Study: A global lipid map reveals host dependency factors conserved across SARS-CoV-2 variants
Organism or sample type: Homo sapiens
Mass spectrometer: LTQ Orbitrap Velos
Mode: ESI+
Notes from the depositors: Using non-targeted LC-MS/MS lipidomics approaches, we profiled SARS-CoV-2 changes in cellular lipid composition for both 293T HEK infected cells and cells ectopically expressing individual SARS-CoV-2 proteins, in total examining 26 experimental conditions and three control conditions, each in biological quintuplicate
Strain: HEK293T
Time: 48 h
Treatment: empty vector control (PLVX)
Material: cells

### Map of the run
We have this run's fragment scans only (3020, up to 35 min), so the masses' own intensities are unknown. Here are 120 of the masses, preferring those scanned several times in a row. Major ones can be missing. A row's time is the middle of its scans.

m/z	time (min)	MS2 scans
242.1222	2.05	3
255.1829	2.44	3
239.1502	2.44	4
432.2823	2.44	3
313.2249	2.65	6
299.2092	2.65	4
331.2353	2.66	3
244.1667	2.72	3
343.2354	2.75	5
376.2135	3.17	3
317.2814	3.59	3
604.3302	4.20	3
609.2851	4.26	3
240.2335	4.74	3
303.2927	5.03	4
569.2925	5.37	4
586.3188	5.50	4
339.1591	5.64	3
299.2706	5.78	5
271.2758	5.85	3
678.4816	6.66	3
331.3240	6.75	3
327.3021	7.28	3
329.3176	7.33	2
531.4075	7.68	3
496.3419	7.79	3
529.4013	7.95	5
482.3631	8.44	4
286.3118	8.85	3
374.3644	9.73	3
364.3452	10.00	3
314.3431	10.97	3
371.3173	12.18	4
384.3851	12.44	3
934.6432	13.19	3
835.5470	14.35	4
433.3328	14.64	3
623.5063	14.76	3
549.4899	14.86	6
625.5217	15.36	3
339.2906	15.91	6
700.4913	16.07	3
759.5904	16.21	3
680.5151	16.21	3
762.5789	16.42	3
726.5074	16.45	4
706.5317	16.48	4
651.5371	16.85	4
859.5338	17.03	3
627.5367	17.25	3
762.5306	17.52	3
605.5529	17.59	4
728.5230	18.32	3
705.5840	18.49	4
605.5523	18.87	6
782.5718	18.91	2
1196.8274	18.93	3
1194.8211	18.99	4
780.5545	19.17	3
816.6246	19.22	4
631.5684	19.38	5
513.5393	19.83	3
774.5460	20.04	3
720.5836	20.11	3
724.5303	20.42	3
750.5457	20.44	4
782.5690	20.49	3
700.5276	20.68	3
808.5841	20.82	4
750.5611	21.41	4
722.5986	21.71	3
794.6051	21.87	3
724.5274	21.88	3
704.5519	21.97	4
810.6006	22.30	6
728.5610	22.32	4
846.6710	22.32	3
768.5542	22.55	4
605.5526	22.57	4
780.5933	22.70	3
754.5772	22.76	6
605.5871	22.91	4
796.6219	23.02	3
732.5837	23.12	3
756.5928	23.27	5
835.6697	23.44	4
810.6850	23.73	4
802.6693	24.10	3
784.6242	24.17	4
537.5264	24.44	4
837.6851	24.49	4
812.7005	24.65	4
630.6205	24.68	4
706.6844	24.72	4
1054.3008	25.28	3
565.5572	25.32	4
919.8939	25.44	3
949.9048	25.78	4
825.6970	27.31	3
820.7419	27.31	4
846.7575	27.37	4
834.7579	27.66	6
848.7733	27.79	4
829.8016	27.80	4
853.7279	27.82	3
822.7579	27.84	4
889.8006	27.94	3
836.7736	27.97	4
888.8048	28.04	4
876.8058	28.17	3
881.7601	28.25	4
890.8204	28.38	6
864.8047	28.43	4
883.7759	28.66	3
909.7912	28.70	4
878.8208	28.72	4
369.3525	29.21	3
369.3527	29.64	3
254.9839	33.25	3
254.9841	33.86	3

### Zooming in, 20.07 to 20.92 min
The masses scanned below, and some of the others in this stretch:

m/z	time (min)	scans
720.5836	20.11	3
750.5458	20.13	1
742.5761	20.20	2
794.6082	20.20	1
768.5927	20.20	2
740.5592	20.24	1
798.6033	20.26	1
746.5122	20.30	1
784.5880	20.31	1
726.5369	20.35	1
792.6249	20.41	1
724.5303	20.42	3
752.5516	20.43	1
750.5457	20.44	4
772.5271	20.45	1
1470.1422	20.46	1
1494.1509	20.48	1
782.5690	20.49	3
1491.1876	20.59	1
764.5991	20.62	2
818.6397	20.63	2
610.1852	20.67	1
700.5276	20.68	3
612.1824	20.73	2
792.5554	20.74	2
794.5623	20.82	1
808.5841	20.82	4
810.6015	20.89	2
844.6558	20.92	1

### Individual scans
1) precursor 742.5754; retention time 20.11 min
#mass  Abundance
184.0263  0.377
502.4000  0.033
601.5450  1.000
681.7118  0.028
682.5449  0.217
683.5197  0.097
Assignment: Best ion formula, uncertain: C42H81NO7P+. A better scan would help confirm this.

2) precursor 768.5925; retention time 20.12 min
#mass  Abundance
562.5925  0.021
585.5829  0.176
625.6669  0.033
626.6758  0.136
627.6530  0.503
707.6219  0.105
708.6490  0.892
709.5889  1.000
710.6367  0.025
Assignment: Best ion formula, uncertain: C44H83NO7P+. Much of the strong signal is not assigned to this ion.

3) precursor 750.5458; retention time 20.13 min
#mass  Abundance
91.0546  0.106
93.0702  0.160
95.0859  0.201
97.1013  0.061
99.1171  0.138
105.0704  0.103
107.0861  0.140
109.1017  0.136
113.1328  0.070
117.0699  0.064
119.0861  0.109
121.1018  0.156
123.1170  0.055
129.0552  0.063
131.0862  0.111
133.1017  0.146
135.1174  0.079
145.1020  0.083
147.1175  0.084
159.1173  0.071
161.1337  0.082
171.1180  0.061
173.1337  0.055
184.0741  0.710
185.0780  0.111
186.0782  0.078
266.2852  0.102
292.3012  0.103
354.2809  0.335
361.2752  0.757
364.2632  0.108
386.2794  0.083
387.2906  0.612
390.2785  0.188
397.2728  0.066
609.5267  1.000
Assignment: Composition C43H77NO7P+; not identified further.
Fragment ions: 609.5267 = C41H69O3+; 397.2728 = C19H42O6P+; 390.2785 = C20H41NO4P+; 387.2906 = C25H39O3+; 364.2632 = C18H39NO4P+; 361.2752 = C23H37O3+; 354.2809 = C24H36NO+; 292.3012 = C20H38N+; 266.2852 = C18H36N+; 184.0741 = C5H15NO4P+; 173.1337 = C13H17+; 171.1180 = C13H15+; 161.1337 = C12H17+; 159.1173 = C12H15+; 147.1175 = C11H15+; 145.1020 = C11H13+; 135.1174 = C10H15+; 133.1017 = C10H13+; 131.0862 = C10H11+; 129.0552 = C6H9O3+; 123.1170 = C9H15+; 121.1018 = C9H13+; 119.0861 = C9H11+; 117.0699 = C9H9+; 113.1328 = C8H17+; 109.1017 = C8H13+; 107.0861 = C8H11+; 105.0704 = C8H9+; 99.1171 = C7H15+; 97.1013 = C7H13+; 95.0859 = C7H11+; 93.0702 = C7H9+; 91.0546 = C7H7+

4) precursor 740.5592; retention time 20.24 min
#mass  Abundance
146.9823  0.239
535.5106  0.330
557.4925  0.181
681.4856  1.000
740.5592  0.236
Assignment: A weak lead: PC O-32:1, C40H80NO7P, [M+Na]+.
Fragment ions: 740.5592 = precursor; 681.4856 = C37H71NaO7P+; 146.9823 = C2H5NaO4P+

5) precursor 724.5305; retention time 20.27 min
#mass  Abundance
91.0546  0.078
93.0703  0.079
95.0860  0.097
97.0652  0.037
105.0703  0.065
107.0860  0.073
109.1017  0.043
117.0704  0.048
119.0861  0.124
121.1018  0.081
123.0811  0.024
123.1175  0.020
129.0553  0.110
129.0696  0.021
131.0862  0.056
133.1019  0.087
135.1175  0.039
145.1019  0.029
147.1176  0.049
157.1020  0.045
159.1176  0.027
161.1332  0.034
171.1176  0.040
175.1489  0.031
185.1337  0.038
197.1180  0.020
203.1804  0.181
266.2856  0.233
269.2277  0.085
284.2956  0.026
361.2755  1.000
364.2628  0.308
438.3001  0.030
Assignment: Composition C41H75NO7P+; not identified further.
Fragment ions: 364.2628 = C18H39NO4P+; 361.2755 = C23H37O3+; 269.2277 = C20H29+; 266.2856 = C18H36N+; 203.1804 = C15H23+; 171.1176 = C13H15+; 157.1020 = C12H13+; 147.1176 = C11H15+; 133.1019 = C10H13+; 131.0862 = C10H11+; 129.0553 = C6H9O3+; 121.1018 = C9H13+; 119.0861 = C9H11+; 117.0704 = C9H9+; 109.1017 = C8H13+; 107.0860 = C8H11+; 105.0703 = C8H9+; 95.0860 = C7H11+; 93.0703 = C7H9+; 91.0546 = C7H7+

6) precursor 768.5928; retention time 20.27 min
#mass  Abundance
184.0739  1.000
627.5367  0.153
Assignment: ether phosphatidylcholine; PC O-36:4; C44H82NO7P; [M+H]+.
Fragment ions: 627.5367 = C41H71O4+; 184.0739 = C5H15NO4P+

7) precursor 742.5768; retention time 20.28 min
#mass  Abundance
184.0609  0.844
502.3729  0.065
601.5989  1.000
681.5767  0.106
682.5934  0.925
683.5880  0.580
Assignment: Best ion formula, uncertain: C42H81NO7P+. A better scan would help confirm this.
Fragment ions: 184.0609 = C8H10NO4+

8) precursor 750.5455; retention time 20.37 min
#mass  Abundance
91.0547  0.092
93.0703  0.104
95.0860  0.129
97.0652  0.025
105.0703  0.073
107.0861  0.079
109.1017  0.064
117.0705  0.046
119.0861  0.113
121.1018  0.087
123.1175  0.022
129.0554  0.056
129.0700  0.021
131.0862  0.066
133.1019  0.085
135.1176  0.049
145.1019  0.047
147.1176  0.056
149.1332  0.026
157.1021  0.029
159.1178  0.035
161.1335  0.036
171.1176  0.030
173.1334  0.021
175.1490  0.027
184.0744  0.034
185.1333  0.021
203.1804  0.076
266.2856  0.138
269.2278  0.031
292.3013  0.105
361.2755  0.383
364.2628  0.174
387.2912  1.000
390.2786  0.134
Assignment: Composition C43H77NO7P+; not identified further. Class: Glycerophospholipids.
Fragment ions: 390.2786 = C20H41NO4P+; 387.2912 = C25H39O3+; 364.2628 = C18H39NO4P+; 361.2755 = C23H37O3+; 292.3013 = C20H38N+; 266.2856 = C18H36N+; 203.1804 = C15H23+; 147.1176 = C11H15+; 145.1019 = C11H13+; 135.1176 = C10H15+; 133.1019 = C10H13+; 131.0862 = C10H11+; 129.0554 = C6H9O3+; 121.1018 = C9H13+; 119.0861 = C9H11+; 117.0705 = C9H9+; 109.1017 = C8H13+; 107.0861 = C8H11+; 105.0703 = C8H9+; 95.0860 = C7H11+; 93.0703 = C7H9+; 91.0547 = C7H7+

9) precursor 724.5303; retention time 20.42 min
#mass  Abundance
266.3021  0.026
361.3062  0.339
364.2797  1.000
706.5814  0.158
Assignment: Best ion formula, uncertain: C41H75NO7P+. A better scan would help confirm this.

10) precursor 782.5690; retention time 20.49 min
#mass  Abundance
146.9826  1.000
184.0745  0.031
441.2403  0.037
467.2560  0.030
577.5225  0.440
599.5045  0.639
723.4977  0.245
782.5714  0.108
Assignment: Lipid PC 34:1 (C42H82NO8P, [M+Na]+); chains and positions are not fixed.
Fragment ions: 782.5714 = precursor; 723.4977 = C39H73NaO8P+; 577.5225 = C37H69O4+; 146.9826 = C2H5NaO4P+

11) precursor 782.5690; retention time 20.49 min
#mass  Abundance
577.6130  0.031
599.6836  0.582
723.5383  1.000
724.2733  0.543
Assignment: Best ion formula, uncertain: C42H82NNaO8P+. Much of the strong signal is not assigned to this ion.

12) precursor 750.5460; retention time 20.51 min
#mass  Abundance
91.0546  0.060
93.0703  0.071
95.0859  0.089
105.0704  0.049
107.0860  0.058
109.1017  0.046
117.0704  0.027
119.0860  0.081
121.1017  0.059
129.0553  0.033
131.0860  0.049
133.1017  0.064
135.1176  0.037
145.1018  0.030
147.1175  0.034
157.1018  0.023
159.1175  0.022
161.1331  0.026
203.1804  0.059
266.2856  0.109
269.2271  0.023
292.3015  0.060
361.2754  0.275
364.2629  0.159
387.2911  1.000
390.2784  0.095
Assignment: Composition C43H77NO7P+; not identified further.
Fragment ions: 390.2784 = C20H41NO4P+; 387.2911 = C25H39O3+; 364.2629 = C18H39NO4P+; 361.2754 = C23H37O3+; 292.3015 = C20H38N+; 266.2856 = C18H36N+; 203.1804 = C15H23+; 133.1017 = C10H13+; 131.0860 = C10H11+; 121.1017 = C9H13+; 119.0860 = C9H11+; 109.1017 = C8H13+; 107.0860 = C8H11+; 105.0704 = C8H9+; 95.0859 = C7H11+; 93.0703 = C7H9+; 91.0546 = C7H7+

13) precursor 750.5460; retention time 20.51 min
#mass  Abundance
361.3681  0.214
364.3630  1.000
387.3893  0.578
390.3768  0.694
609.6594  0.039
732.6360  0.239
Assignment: Best ion formula, uncertain: C43H77NO7P+. A better scan would help confirm this.

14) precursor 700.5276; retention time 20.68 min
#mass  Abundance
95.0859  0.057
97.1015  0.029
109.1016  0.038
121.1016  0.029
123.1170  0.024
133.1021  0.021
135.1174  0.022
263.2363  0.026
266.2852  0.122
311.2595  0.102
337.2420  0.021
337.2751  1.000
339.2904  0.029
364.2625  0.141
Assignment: PE O-34:3, C39H74NO7P, [M+H]+ (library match).
Fragment ions: 364.2625 = C18H39NO4P+; 337.2751 = C21H37O3+; 266.2852 = C18H36N+; 135.1174 = C10H15+; 133.1021 = C10H13+; 123.1170 = C9H15+; 121.1016 = C9H13+; 109.1016 = C8H13+; 97.1015 = C7H13+; 95.0859 = C7H11+

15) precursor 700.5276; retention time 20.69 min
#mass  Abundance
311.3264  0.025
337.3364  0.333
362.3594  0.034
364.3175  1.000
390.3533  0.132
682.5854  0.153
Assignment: Best ion formula, uncertain: C39H75NO7P+. A better scan would help confirm this.

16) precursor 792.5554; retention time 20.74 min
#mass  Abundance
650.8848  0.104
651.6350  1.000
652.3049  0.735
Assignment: Best ion formula, uncertain: C45H79NO8P+. Much of the strong signal is not assigned to this ion.

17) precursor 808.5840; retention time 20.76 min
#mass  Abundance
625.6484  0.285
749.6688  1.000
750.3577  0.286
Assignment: Composition C44H84NNaO8P+; not identified further. A better scan would help confirm this. Much of the strong signal is not assigned to this ion.

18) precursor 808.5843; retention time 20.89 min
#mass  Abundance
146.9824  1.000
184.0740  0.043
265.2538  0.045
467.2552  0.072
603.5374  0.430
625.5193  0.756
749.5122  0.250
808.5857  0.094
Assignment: Composition C44H84NNaO8P+; not identified further.
Fragment ions: 808.5857 = precursor; 749.5122 = C41H75NaO8P+; 467.2552 = C23H41NaO6P+; 265.2538 = C18H33O+; 146.9824 = C2H5NaO4P+

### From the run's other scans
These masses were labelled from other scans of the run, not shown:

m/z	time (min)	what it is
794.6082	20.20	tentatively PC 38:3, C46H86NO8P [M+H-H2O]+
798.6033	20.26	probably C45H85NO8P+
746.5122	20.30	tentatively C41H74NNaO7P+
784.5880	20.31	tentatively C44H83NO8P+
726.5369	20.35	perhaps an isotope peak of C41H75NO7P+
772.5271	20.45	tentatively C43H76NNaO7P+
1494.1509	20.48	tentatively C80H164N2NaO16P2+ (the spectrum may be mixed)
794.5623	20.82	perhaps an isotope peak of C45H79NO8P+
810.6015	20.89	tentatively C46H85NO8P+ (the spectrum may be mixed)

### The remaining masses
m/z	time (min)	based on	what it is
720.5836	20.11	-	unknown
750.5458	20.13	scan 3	C43H77NO7P+
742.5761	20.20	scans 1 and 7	tentatively C42H81NO7P+
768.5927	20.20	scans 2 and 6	PC O-36:4, C44H82NO7P [M+H]+
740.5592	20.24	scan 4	tentatively PC O-32:1, C40H80NO7P [M+Na]+
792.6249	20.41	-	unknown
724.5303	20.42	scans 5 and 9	C41H75NO7P+
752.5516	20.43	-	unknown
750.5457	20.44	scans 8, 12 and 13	C43H77NO7P+
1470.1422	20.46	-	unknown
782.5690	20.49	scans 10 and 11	PC 34:1, C42H82NO8P [M+Na]+
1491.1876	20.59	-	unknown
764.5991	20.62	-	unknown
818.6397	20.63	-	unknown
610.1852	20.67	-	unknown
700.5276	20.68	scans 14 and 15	putatively PE O-34:3, C39H74NO7P [M+H]+
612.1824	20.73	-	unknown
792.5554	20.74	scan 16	tentatively C45H79NO8P+ (the spectrum may be mixed)
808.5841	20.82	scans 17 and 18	probably C44H84NNaO8P+ (the spectrum may be mixed)
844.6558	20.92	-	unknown